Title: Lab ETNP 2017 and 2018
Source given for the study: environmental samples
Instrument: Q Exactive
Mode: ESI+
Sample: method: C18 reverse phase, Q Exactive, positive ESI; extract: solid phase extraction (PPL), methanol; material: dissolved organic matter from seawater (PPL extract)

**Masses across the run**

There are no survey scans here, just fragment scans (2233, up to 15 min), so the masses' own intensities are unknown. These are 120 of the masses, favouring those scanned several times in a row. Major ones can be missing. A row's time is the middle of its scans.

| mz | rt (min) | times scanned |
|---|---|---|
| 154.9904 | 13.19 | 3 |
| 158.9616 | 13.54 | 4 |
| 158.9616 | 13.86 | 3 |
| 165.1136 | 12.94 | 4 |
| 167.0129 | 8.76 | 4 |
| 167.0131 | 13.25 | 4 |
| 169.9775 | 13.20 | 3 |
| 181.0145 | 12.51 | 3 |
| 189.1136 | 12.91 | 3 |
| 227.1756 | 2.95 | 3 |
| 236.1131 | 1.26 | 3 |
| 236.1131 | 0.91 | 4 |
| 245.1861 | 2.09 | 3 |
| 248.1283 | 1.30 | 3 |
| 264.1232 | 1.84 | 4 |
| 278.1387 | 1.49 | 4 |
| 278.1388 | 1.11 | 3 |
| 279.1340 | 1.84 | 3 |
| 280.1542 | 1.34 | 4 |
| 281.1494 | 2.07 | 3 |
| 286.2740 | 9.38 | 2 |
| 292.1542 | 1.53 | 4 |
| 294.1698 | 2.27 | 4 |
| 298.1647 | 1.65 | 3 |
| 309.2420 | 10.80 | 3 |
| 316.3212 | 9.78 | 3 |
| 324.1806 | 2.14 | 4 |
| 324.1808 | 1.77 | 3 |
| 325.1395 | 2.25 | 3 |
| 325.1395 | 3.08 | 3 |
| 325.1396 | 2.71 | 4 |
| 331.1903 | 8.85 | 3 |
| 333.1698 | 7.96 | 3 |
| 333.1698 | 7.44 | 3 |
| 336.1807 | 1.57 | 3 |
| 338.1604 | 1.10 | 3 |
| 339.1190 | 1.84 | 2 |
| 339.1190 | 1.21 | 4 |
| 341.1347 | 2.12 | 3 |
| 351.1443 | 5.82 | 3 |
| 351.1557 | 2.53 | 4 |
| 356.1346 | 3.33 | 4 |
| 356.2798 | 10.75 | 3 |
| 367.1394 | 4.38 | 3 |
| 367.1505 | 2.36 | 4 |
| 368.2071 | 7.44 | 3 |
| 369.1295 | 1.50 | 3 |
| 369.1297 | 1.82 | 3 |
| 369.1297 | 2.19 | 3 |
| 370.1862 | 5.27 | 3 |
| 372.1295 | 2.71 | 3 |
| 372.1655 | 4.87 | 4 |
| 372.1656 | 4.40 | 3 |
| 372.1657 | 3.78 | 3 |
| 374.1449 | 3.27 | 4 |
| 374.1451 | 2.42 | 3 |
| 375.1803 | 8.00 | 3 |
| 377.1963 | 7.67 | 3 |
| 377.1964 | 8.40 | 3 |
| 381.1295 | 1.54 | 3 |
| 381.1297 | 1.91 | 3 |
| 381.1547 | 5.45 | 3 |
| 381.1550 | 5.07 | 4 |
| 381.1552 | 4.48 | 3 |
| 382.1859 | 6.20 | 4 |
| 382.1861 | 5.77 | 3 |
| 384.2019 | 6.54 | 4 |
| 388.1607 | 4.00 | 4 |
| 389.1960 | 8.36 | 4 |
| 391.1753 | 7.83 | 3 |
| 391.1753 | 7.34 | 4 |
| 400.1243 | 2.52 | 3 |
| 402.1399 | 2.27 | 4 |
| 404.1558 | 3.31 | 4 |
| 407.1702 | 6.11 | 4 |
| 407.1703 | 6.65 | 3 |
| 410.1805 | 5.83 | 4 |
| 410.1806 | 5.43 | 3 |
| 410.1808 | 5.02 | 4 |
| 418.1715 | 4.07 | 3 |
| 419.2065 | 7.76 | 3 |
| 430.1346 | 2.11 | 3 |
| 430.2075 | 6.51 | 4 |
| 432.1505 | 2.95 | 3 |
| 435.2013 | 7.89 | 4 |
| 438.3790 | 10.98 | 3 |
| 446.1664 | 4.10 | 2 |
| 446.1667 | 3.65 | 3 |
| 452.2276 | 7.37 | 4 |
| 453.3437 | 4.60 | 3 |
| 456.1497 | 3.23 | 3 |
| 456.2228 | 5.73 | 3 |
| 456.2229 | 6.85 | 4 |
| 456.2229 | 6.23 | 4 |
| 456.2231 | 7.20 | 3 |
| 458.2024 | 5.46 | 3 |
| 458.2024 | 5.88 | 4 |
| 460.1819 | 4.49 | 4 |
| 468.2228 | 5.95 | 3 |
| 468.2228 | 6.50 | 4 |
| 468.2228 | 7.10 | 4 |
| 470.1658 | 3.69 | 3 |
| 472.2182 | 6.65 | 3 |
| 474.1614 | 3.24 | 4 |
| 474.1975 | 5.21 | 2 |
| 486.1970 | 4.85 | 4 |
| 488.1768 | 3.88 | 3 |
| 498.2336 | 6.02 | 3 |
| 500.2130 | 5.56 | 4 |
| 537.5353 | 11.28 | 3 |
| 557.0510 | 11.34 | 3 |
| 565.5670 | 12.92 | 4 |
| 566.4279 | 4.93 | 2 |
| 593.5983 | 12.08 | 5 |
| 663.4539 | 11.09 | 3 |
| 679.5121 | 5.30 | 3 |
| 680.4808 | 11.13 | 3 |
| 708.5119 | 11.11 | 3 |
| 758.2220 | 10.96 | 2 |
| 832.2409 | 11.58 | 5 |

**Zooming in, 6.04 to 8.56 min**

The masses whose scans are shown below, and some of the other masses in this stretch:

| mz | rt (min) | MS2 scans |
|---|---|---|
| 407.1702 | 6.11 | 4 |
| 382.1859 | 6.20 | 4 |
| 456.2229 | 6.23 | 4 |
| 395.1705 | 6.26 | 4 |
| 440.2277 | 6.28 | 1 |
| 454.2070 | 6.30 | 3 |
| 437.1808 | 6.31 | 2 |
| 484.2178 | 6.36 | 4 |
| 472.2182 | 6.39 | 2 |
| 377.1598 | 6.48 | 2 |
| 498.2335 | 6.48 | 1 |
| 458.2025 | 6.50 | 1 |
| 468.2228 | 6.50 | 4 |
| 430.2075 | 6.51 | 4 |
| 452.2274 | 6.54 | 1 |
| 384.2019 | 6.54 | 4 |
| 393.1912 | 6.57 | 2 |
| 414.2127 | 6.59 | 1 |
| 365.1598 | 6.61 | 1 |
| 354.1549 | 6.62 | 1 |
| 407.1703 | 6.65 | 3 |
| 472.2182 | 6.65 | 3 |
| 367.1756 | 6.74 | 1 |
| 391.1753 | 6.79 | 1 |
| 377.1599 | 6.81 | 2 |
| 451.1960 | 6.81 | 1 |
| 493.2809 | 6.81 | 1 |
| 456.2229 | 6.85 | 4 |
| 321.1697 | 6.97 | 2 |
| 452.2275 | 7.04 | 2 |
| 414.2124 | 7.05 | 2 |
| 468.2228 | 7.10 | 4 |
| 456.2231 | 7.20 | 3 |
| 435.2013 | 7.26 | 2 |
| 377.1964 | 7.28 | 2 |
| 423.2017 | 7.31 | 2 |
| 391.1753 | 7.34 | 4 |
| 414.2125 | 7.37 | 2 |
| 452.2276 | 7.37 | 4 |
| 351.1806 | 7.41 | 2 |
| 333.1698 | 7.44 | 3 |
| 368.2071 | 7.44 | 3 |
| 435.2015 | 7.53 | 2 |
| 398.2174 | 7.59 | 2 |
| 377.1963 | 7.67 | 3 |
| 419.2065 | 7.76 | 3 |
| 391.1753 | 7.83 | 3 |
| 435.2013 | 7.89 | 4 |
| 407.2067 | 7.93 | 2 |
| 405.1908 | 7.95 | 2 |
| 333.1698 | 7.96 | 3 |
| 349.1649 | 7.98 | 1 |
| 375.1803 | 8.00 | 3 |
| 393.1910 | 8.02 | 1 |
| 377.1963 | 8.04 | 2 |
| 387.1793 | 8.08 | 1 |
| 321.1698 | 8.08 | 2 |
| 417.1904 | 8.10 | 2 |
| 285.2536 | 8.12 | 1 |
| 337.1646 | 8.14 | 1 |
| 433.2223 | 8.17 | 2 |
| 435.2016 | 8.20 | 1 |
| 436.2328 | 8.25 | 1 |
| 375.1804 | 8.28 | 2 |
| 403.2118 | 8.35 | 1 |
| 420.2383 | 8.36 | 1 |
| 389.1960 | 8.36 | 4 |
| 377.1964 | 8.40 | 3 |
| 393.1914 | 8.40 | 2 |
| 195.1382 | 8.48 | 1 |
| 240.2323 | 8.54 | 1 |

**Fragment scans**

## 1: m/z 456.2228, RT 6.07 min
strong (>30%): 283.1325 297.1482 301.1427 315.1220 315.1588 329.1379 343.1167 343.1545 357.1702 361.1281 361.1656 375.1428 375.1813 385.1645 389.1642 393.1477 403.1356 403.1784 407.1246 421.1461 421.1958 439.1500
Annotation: The ion is C22H34NO9+. A better scan would help confirm this.

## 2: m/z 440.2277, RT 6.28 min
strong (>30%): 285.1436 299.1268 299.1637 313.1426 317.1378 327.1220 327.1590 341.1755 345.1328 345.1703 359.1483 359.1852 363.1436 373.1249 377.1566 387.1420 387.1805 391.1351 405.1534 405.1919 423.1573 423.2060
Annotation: C22H34NO8+; most likely C22H30O8 as [M+NH4]+. No structure assigned. Confidence 0.93.
Fragment ions: 405.1919 = C22H29O7+ loss of H2O + NH3; 387.1805 = C22H27O6+ loss of 2 H2O + NH3; 363.1436 = C19H23O7+; 359.1852 = C21H27O5+; 359.1483 = C20H23O6+; 345.1703 = C20H25O5+; 345.1328 = C19H21O6+; 341.1755 = C21H25O4+; 327.1590 = C20H23O4+; 327.1220 = C19H19O5+; 313.1426 = C19H21O4+; 299.1637 = C19H23O3+

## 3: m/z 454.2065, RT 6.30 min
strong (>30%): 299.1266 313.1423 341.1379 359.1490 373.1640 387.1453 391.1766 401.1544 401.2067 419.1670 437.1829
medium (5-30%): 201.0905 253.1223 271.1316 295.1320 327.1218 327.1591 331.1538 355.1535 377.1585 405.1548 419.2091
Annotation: C22H32NO9+; most likely C22H28O9 as [M+NH4]+. No structure assigned. Confidence 0.96.
Fragment ions: 405.1548 = C21H25O8+; 391.1766 = C21H27O7+ loss of CH5NO2; 387.1453 = C21H23O7+; 377.1585 = C20H25O7+ loss of C2H7NO2; 373.1640 = C21H25O6+; 359.1490 = C20H23O6+; 355.1535 = C21H23O5+; 341.1379 = C20H21O5+; 331.1538 = C19H23O5+; 327.1591 = C20H23O4+; 327.1218 = C19H19O5+; 313.1423 = C19H21O4+; 295.1320 = C19H19O3+; 201.0905 = C13H13O2+

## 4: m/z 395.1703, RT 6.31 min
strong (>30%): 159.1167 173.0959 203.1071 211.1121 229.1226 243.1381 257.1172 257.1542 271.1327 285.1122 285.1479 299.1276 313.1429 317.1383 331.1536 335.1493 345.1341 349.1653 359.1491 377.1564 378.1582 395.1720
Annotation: C20H27O8+; most likely C20H26O8 as [M+H]+. No structure assigned. Confidence 0.96.
Fragment ions: 395.1720 = C20H27O8+ precursor; 359.1491 = C20H23O6+ loss of 2 H2O; 349.1653 = C19H25O6+ loss of CH2O2; 345.1341 = C19H21O6+; 335.1493 = C18H23O6+ loss of C2H4O2; 331.1536 = C19H23O5+ loss of CH2O2 + H2O; 317.1383 = C18H21O5+ loss of C2H6O3; 313.1429 = C19H21O4+; 299.1276 = C18H19O4+; 285.1479 = C18H21O3+; 285.1122 = C17H17O4+; 271.1327 = C17H19O3+; 257.1542 = C17H21O2+; 257.1172 = C16H17O3+; 243.1381 = C16H19O2+; 229.1226 = C15H17O2+; 211.1121 = C15H15O+; 203.1071 = C13H15O2+; 173.0959 = C12H13O+; 159.1167 = C12H15+

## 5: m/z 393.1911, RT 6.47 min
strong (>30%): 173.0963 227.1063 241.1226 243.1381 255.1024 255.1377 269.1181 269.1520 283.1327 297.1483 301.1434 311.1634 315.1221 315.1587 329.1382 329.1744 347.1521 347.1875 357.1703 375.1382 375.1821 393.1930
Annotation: C21H29O7+; most likely C21H28O7 as [M+H]+. No structure assigned. Confidence 0.83.
Possible structures for C21H28O7 [M+H]+ (probability): COC1=C(C)C2CC(=O)OC3C(O)C4C(C)CC(O)C(=O)C4(C)C(C1=O)C23C: 8%; Nothospondin, COC1=C(C)C2CC(=O)OC3CC4C(C)C(O)C(O)C(=O)C4(C)C(C1=O)C32C: 6%; other: 86%
Fragment ions: 393.1930 = C21H29O7+ precursor; 357.1703 = C21H25O5+ loss of 2 H2O; 329.1744 = C20H25O4+ loss of CH2O2 + H2O; 329.1382 = C19H21O5+; 315.1587 = C19H23O4+ loss of C2H6O3; 315.1221 = C18H19O5+; 311.1634 = C20H23O3+; 301.1434 = C18H21O4+ loss of C3H8O3; 297.1483 = C19H21O3+; 283.1327 = C18H19O3+; 255.1377 = C17H19O2+; 243.1381 = C16H19O2+; 241.1226 = C16H17O2+; 227.1063 = C15H15O2+; 173.0963 = C12H13O+

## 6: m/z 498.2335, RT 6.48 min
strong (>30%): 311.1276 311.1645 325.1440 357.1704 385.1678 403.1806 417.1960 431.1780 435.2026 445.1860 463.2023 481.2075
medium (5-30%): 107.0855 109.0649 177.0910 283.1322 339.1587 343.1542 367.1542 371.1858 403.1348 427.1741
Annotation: The ion is C24H36NO10+. Confidence 0.97.
Fragment ions: 481.2075 = C24H33O10+ loss of NH3; 445.1860 = C24H29O8+ loss of 2 H2O + NH3; 435.2026 = C23H31O8+ loss of CH5NO2; 431.1780 = C19H29NO10+•; 427.1741 = C24H27O7+; 371.1858 = C22H27O5+; 367.1542 = C22H23O5+; 357.1704 = C21H25O5+; 339.1587 = C21H23O4+; 177.0910 = C11H13O2+; 109.0649 = C7H9O+; 107.0855 = C8H11+

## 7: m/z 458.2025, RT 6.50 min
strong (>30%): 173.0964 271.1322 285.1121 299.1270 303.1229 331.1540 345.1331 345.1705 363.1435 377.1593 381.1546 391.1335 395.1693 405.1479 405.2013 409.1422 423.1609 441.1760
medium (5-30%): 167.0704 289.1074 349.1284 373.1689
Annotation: The ion is C21H32NO10+. Confidence 1.00.
Fragment ions: 441.1760 = C21H29O10+ loss of NH3; 405.2013 = C18H31NO9+•; 395.1693 = C20H27O8+ loss of CH5NO2; 381.1546 = C19H25O8+ loss of C2H7NO2; 377.1593 = C20H25O7+; 363.1435 = C19H23O7+; 349.1284 = C18H21O7+; 345.1705 = C20H25O5+; 345.1331 = C19H21O6+; 331.1540 = C19H23O5+; 299.1270 = C18H19O4+; 173.0964 = C12H13O+; 167.0704 = C9H11O3+

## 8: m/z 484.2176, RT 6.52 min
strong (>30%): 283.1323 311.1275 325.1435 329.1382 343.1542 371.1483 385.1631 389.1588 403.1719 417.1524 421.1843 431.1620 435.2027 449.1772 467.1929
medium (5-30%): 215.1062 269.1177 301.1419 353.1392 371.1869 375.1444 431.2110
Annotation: C23H34NO10+; most likely C23H30O10 as [M+NH4]+. No structure assigned. Confidence 0.93.
Fragment ions: 467.1929 = C23H31O10+ loss of NH3; 421.1843 = C22H29O8+ loss of CH5NO2; 417.1524 = C22H25O8+; 389.1588 = C21H25O7+; 385.1631 = C22H25O6+; 375.1444 = C20H23O7+; 371.1869 = C22H27O5+; 371.1483 = C21H23O6+; 353.1392 = C21H21O5+; 343.1542 = C20H23O5+; 325.1435 = C20H21O4+; 215.1062 = C14H15O2+

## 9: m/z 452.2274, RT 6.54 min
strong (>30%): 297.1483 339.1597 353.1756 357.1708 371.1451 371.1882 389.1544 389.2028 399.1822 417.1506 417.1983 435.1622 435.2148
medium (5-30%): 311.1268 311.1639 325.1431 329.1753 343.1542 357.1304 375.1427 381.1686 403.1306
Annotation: Tentative composition C23H34NO8+. This ion alone may not settle the call. Confidence 0.89.
Fragment ions: 399.1822 = C23H27O6+ loss of 2 H2O + NH3; 389.2028 = C18H31NO8+•; 381.1686 = C23H25O5+; 375.1427 = C20H23O7+; 357.1708 = C21H25O5+; 353.1756 = C22H25O4+; 343.1542 = C20H23O5+; 339.1597 = C21H23O4+; 329.1753 = C20H25O4+; 325.1431 = C20H21O4+; 311.1639 = C20H23O3+

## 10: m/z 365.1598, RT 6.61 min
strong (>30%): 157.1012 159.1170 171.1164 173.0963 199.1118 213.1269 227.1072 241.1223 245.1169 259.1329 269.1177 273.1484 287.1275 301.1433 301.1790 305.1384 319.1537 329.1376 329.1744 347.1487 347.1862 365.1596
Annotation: C19H25O7+; most likely C19H24O7 as [M+H]+. No structure assigned. Confidence 0.89.
Fragment ions: 365.1596 = C19H25O7+ precursor; 347.1487 = C19H23O6+ loss of H2O; 329.1376 = C19H21O5+ loss of 2 H2O; 319.1537 = C18H23O5+ loss of CH2O2; 305.1384 = C17H21O5+ loss of C2H4O2; 301.1433 = C18H21O4+ loss of CH2O2 + H2O; 287.1275 = C17H19O4+ loss of C2H6O3; 273.1484 = C17H21O3+ loss of C2H4O4; 269.1177 = C17H17O3+; 259.1329 = C16H19O3+; 245.1169 = C15H17O3+; 241.1223 = C16H17O2+; 227.1072 = C15H15O2+; 213.1269 = C15H17O+; 199.1118 = C14H15O+; 173.0963 = C12H13O+; 171.1164 = C13H15+; 159.1170 = C12H15+; 157.1012 = C12H13+

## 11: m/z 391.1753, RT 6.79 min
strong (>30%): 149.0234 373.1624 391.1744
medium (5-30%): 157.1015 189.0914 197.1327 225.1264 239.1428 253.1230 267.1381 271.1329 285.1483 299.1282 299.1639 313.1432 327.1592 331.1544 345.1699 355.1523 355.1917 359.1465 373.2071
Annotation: C21H27O7+; most likely C21H26O7 as [M+H]+. No structure assigned. Confidence 0.76.
Fragment ions: 391.1744 = C21H27O7+ precursor; 345.1699 = C20H25O5+ loss of CH2O2; 331.1544 = C19H23O5+ loss of C2H4O2; 327.1592 = C20H23O4+ loss of CH2O2 + H2O; 313.1432 = C19H21O4+ loss of C2H6O3; 299.1639 = C19H23O3+ loss of C2H4O4; 299.1282 = C18H19O4+ loss of C3H8O3; 285.1483 = C18H21O3+; 271.1329 = C17H19O3+; 267.1381 = C18H19O2+; 253.1230 = C17H17O2+; 239.1428 = C17H19O+; 225.1264 = C16H17O+; 197.1327 = C15H17+; 189.0914 = C12H13O2+; 157.1015 = C12H13+; 149.0234 = C8H5O3+

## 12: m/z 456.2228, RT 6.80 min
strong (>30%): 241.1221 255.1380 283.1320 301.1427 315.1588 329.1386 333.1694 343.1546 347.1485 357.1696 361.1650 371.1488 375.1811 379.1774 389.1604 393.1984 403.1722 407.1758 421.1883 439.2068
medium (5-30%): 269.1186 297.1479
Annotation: The ion is C22H34NO9+. Confidence 0.97.
Fragment ions: 389.1604 = C21H25O7+; 375.1811 = C21H27O6+; 371.1488 = C21H23O6+; 361.1650 = C20H25O6+; 357.1696 = C21H25O5+; 347.1485 = C19H23O6+; 343.1546 = C20H23O5+; 333.1694 = C19H25O5+; 329.1386 = C19H21O5+; 315.1588 = C19H23O4+; 297.1479 = C19H21O3+; 241.1221 = C16H17O2+

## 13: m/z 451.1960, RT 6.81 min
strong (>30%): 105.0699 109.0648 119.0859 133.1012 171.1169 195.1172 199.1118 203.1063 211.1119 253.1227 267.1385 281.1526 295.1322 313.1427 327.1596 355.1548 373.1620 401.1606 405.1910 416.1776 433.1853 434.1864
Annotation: Tentative composition C23H31O9+. Confidence 0.80.
Fragment ions: 433.1853 = C23H29O8+ loss of H2O; 405.1910 = C22H29O7+ loss of CH2O2; 401.1606 = C22H25O7+; 355.1548 = C21H23O5+; 327.1596 = C20H23O4+; 313.1427 = C19H21O4+; 281.1526 = C19H21O2+; 267.1385 = C18H19O2+; 253.1227 = C17H17O2+; 211.1119 = C15H15O+; 203.1063 = C13H15O2+; 199.1118 = C14H15O+; 195.1172 = C15H15+; 171.1169 = C13H15+; 133.1012 = C10H13+; 119.0859 = C9H11+; 109.0648 = C7H9O+; 105.0699 = C8H9+

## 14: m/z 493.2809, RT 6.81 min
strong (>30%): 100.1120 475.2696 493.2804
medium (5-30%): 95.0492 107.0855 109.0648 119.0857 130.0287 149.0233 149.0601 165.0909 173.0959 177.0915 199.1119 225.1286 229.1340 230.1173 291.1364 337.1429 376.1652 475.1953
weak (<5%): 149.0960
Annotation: C28H37N4O4+; most likely C28H36N4O4 as [M+H]+. No structure assigned. Confidence 0.89. Class: Benzene and substituted derivatives. A better scan would help confirm this.
Possible structures for C28H36N4O4 [M+H]+ (probability): O=C1NCCCCCCNC(=O)c2cccc(c2)C(=O)NCCCCCCNC(=O)c2cccc1c2: 24%; O=C1NCCCCCCNC(=O)c2ccc(cc2)C(=O)NCCCCCCNC(=O)c2ccc1cc2: 5%; other: 71%
Fragment ions: 493.2804 = C28H37N4O4+ precursor; 475.2696 = C28H35N4O3+ loss of H2O; 376.1652 = C22H22N3O3+; 337.1429 = C21H21O4+; 291.1364 = C18H17N3O+•; 230.1173 = C14H16NO2+; 229.1340 = C14H17N2O+; 199.1119 = C14H15O+; 177.0915 = C11H13O2+; 173.0959 = C12H13O+; 165.0909 = C10H13O2+; 149.0960 = C10H13O+; 149.0601 = C9H9O2+; 149.0233 = C8H5O3+; 119.0857 = C9H11+; 109.0648 = C7H9O+; 107.0855 = C8H11+; 100.1120 = C6H14N+; 95.0492 = C6H7O+

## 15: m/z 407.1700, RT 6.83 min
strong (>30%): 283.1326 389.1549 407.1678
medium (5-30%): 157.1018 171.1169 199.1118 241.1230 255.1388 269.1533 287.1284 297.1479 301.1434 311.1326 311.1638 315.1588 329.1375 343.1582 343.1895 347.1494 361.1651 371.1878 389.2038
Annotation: C21H27O8+; most likely C21H26O8 as [M+H]+. No structure assigned. Confidence 0.83.
Fragment ions: 407.1678 = C21H27O8+ precursor; 361.1651 = C20H25O6+ loss of CH2O2; 347.1494 = C19H23O6+ loss of C2H4O2; 329.1375 = C19H21O5+ loss of C2H6O3; 315.1588 = C19H23O4+ loss of C2H4O4; 311.1638 = C20H23O3+ loss of CH4O5; 301.1434 = C18H21O4+; 297.1479 = C19H21O3+; 287.1284 = C17H19O4+; 283.1326 = C18H19O3+; 269.1533 = C18H21O2+; 255.1388 = C17H19O2+; 241.1230 = C16H17O2+; 199.1118 = C14H15O+; 171.1169 = C13H15+; 157.1018 = C12H13+

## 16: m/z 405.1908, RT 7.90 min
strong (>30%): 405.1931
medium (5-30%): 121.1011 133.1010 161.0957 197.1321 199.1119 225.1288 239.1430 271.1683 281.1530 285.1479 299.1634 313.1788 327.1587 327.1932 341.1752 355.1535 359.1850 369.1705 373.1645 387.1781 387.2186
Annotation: C22H29O7+; most likely C22H28O7 as [M+H]+. No structure assigned. Confidence 0.80.
Fragment ions: 405.1931 = C22H29O7+ precursor; 373.1645 = C21H25O6+ loss of CH4O; 369.1705 = C22H25O5+ loss of 2 H2O; 359.1850 = C21H27O5+ loss of CH2O2; 355.1535 = C21H23O5+; 341.1752 = C21H25O4+ loss of CH2O2 + H2O; 327.1587 = C20H23O4+ loss of C2H6O3; 313.1788 = C20H25O3+ loss of C2H4O4; 299.1634 = C19H23O3+; 285.1479 = C18H21O3+; 281.1530 = C19H21O2+; 271.1683 = C18H23O2+; 239.1430 = C17H19O+; 199.1119 = C14H15O+; 197.1321 = C15H17+; 161.0957 = C11H13O+; 133.1010 = C10H13+; 121.1011 = C9H13+

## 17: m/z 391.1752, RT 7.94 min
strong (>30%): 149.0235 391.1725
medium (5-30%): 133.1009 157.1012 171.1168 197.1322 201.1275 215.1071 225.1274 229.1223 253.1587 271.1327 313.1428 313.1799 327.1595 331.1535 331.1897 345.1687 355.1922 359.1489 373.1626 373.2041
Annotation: Precursor loses CH4O to 359.1489, CH2O2 to 345.1687, C2H4O2 to 331.1535, C6H10O5 to 229.1223. Low-mass fragments fit 171.1168 C13H15+, 157.1012 C12H13+, 133.1009 C10H13+. No formula scored well. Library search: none.

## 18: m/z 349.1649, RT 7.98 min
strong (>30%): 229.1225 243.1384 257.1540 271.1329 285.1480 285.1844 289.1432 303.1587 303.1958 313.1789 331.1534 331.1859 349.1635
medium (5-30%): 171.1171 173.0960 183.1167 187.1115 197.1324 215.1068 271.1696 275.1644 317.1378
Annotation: C19H25O6+; most likely C19H24O6 as [M+H]+. No structure assigned. Confidence 0.84.
Fragment ions: 349.1635 = C19H25O6+ precursor; 331.1534 = C19H23O5+ loss of H2O; 317.1378 = C18H21O5+ loss of CH4O; 303.1587 = C18H23O4+ loss of CH2O2; 289.1432 = C17H21O4+ loss of C2H4O2; 285.1480 = C18H21O3+ loss of CH2O2 + H2O; 275.1644 = C17H23O3+ loss of C2H2O3; 271.1696 = C18H23O2+ loss of CH2O4; 271.1329 = C17H19O3+ loss of C2H6O3; 257.1540 = C17H21O2+ loss of C2H4O4; 243.1384 = C16H19O2+; 229.1225 = C15H17O2+; 215.1068 = C14H15O2+; 197.1324 = C15H17+; 187.1115 = C13H15O+; 183.1167 = C14H15+; 173.0960 = C12H13O+; 171.1171 = C13H15+

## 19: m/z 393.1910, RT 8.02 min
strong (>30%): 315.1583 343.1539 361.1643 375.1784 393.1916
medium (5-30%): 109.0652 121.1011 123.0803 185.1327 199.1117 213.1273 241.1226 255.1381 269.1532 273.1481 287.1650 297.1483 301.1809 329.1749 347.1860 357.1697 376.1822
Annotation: C21H29O7+; most likely C21H28O7 as [M+H]+. No structure assigned. Confidence 0.83.
Fragment ions: 393.1916 = C21H29O7+ precursor; 361.1643 = C20H25O6+ loss of CH4O; 357.1697 = C21H25O5+ loss of 2 H2O; 347.1860 = C20H27O5+ loss of CH2O2; 343.1539 = C20H23O5+; 329.1749 = C20H25O4+ loss of CH2O2 + H2O; 315.1583 = C19H23O4+ loss of C2H6O3; 301.1809 = C19H25O3+ loss of C2H4O4; 297.1483 = C19H21O3+; 287.1650 = C18H23O3+; 273.1481 = C17H21O3+; 269.1532 = C18H21O2+; 255.1381 = C17H19O2+; 241.1226 = C16H17O2+; 213.1273 = C15H17O+; 199.1117 = C14H15O+; 185.1327 = C14H17+; 123.0803 = C8H11O+; 121.1011 = C9H13+; 109.0652 = C7H9O+

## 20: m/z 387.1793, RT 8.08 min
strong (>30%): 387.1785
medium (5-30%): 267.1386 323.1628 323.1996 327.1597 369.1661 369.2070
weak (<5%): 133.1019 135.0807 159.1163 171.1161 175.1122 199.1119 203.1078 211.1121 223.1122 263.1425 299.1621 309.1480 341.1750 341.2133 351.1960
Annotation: Tentative composition C22H27O6+. This ion alone may not settle the call. Confidence 0.61.
Fragment ions: 387.1785 = C22H27O6+ precursor; 341.1750 = C21H25O4+ loss of CH2O2; 327.1597 = C20H23O4+ loss of C2H4O2; 323.1628 = C21H23O3+ loss of CH2O2 + H2O; 309.1480 = C20H21O3+ loss of C2H6O3; 267.1386 = C18H19O2+; 263.1425 = C19H19O+; 223.1122 = C16H15O+; 211.1121 = C15H15O+; 199.1119 = C14H15O+; 175.1122 = C12H15O+; 171.1161 = C13H15+; 159.1163 = C12H15+; 135.0807 = C9H11O+; 133.1019 = C10H13+

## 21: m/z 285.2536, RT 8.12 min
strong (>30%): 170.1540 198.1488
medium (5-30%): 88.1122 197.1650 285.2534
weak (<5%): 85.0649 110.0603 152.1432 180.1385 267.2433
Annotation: Tentatively N,N'-dipentylhexanediamide, CCCCCNC(=O)CCCCC(=O)NCCCCC (C16H32N2O2, [M+H]+). Confidence 0.59. Class: Fatty Acyls.
Possible structures for C16H32N2O2 [M+H]+ (probability): N,N'-dipentylhexanediamide, CCCCCNC(=O)CCCCC(=O)NCCCCC: 59%; N,N'-bis(3-methylbutyl)hexanediamide, CC(C)CCNC(=O)CCCCC(=O)NCCC(C)C: 6%; other: 35%
Fragment ions: 285.2534 = C16H33N2O2+ precursor; 198.1488 = C11H20NO2+ loss of C5H13N; 197.1650 = C11H21N2O+ loss of C5H12O; 170.1540 = C10H20NO+; 88.1122 = C5H14N+

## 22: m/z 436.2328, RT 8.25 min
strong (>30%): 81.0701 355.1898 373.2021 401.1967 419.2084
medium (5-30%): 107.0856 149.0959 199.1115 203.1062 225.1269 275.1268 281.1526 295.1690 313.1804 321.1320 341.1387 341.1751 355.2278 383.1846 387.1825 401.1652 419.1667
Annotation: C23H34NO7+; most likely C23H30O7 as [M+NH4]+. No structure assigned. Confidence 0.94.
Fragment ions: 419.2084 = C23H31O7+ loss of NH3; 401.1967 = C23H29O6+ loss of H2O + NH3; 383.1846 = C23H27O5+ loss of 2 H2O + NH3; 373.2021 = C22H29O5+ loss of CH5NO2; 355.1898 = C22H27O4+; 341.1751 = C21H25O4+; 341.1387 = C20H21O5+; 321.1320 = C17H21O6+; 313.1804 = C20H25O3+; 295.1690 = C20H23O2+; 275.1268 = C16H19O4+; 225.1269 = C16H17O+; 203.1062 = C13H15O2+; 199.1115 = C14H15O+; 149.0959 = C10H13O+; 107.0856 = C8H11+; 81.0701 = C6H9+

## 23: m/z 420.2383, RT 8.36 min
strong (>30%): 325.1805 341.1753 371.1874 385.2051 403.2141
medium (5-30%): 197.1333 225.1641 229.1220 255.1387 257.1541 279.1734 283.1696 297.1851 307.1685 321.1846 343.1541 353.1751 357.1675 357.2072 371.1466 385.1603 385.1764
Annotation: C23H34NO6+; most likely C23H30O6 as [M+NH4]+. No structure assigned.

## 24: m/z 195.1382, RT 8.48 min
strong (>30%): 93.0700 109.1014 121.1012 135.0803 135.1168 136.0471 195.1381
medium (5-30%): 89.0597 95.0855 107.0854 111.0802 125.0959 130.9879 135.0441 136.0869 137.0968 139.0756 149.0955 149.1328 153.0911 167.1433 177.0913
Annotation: C12H19O2+; most likely C12H18O2 as [M+H]+. No structure assigned. Confidence 0.98.
Fragment ions: 195.1381 = C12H19O2+ precursor; 167.1433 = C11H19O+ loss of CO; 153.0911 = C9H13O2+ loss of C3H6; 149.1328 = C11H17+ loss of CH2O2; 149.0955 = C10H13O+ loss of C2H6O; 139.0756 = C8H11O2+ loss of C4H8; 137.0968 = C9H13O+ loss of C3H6O; 135.1168 = C10H15+ loss of C2H4O2; 135.0803 = C9H11O+ loss of C3H8O; 125.0959 = C8H13O+ loss of C4H6O; 121.1012 = C9H13+ loss of C3H6O2; 111.0802 = C7H11O+ loss of C5H8O; 109.1014 = C8H13+ loss of C4H6O2; 107.0854 = C8H11+ loss of C4H8O2; 95.0855 = C7H11+; 93.0700 = C7H9+

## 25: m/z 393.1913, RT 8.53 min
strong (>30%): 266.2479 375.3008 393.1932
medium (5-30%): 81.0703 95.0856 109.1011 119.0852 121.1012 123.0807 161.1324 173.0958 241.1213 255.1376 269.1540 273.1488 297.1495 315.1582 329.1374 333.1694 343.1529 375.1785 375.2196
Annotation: Tentative composition C21H29O7+.

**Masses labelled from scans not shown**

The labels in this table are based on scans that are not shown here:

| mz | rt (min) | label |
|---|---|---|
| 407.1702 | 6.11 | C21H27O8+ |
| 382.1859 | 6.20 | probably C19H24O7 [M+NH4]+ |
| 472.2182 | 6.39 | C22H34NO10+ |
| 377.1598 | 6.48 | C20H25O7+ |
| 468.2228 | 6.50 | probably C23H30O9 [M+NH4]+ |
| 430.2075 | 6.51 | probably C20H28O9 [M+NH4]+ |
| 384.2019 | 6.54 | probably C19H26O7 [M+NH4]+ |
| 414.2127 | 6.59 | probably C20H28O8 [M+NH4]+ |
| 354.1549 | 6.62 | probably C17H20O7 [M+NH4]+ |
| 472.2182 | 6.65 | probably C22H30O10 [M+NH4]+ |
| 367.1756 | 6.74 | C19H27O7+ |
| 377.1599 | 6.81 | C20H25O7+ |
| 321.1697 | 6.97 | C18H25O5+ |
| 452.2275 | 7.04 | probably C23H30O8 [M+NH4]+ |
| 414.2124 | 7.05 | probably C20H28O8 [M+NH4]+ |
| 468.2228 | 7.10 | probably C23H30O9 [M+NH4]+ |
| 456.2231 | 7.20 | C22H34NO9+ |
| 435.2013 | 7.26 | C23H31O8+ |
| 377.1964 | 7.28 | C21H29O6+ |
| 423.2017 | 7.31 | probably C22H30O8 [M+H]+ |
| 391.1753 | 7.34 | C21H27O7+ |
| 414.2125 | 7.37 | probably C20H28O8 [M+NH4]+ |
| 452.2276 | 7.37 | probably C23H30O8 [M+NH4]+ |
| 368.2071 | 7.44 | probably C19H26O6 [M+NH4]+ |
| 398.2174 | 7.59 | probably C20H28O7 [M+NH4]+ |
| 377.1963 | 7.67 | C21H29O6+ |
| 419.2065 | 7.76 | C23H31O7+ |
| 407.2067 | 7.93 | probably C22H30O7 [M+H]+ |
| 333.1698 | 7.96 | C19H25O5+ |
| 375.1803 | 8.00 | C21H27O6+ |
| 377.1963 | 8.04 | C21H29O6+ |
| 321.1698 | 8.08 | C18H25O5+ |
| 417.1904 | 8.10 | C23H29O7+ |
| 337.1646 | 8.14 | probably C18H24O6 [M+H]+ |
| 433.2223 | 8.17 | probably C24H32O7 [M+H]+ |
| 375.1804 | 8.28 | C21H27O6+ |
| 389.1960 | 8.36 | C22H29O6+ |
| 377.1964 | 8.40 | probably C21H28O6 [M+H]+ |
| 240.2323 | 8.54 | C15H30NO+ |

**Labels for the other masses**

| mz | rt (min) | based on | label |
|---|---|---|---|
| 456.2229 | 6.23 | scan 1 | probably C22H34NO9+ |
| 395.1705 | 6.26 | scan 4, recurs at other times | probably C20H26O8 [M+H]+ (perhaps background, or a peak's tail) |
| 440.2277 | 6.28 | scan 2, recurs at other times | probably C22H30O8 [M+NH4]+ (perhaps background, or a peak's tail) |
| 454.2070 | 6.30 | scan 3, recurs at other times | probably C22H28O9 [M+NH4]+ (perhaps background, or a peak's tail) |
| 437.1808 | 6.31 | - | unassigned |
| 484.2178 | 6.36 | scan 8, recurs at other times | probably C23H30O10 [M+NH4]+ (perhaps background, or a peak's tail) |
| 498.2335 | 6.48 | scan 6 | C24H36NO10+ |
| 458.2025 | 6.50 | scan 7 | C21H32NO10+ |
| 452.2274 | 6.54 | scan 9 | tentatively C23H34NO8+ |
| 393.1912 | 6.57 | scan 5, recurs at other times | probably C21H28O7 [M+H]+ (perhaps background, or a peak's tail) |
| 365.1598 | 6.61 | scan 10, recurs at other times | probably C19H24O7 [M+H]+ (perhaps background, or a peak's tail) |
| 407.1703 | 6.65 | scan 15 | probably C21H26O8 [M+H]+ |
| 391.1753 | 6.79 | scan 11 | probably C21H26O7 [M+H]+ |
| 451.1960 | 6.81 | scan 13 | tentatively C23H31O9+ |
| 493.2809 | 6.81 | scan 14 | probably C28H36N4O4 [M+H]+ |
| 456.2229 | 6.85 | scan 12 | C22H34NO9+ |
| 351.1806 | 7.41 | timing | probably [M+H]+ of the molecule that gives 368.2071 (C19H26O6) |
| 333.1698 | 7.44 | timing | probably [M+H-H2O]+ of the molecule that gives 368.2071 (C19H26O6) |
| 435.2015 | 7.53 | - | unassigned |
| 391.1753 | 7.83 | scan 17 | unassigned |
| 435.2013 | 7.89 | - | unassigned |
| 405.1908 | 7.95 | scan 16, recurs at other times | probably C22H28O7 [M+H]+ (perhaps background, or a peak's tail) |
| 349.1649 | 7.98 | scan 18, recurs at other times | probably C19H24O6 [M+H]+ (perhaps background, or a peak's tail) |
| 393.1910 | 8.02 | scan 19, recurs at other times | probably C21H28O7 [M+H]+ (perhaps background, or a peak's tail) |
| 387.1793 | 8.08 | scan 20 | tentatively C22H27O6+ |
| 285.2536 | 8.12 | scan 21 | tentatively N,N'-dipentylhexanediamide, C16H32N2O2 [M+H]+, usually a lab contaminant |
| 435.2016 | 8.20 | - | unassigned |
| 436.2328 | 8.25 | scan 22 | probably C23H30O7 [M+NH4]+ |
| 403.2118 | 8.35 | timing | probably [M+H]+ of the molecule that gives 420.2383 (C23H30O6) |
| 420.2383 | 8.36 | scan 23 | probably C23H30O6 [M+NH4]+ |
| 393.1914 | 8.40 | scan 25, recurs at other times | tentatively C21H29O7+ (perhaps background, or a peak's tail) |
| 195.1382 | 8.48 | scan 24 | probably C12H18O2 [M+H]+ |

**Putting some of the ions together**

- At 7.44 min, 3 masses probably come from one molecule, C19H26O6: 368.2071 [M+NH4]+, 351.1806 [M+H]+ and 333.1698 [M+H-H2O]+.
- At 8.36 min, 2 masses probably come from one molecule, C23H30O6: 420.2383 [M+NH4]+ and 403.2118 [M+H]+.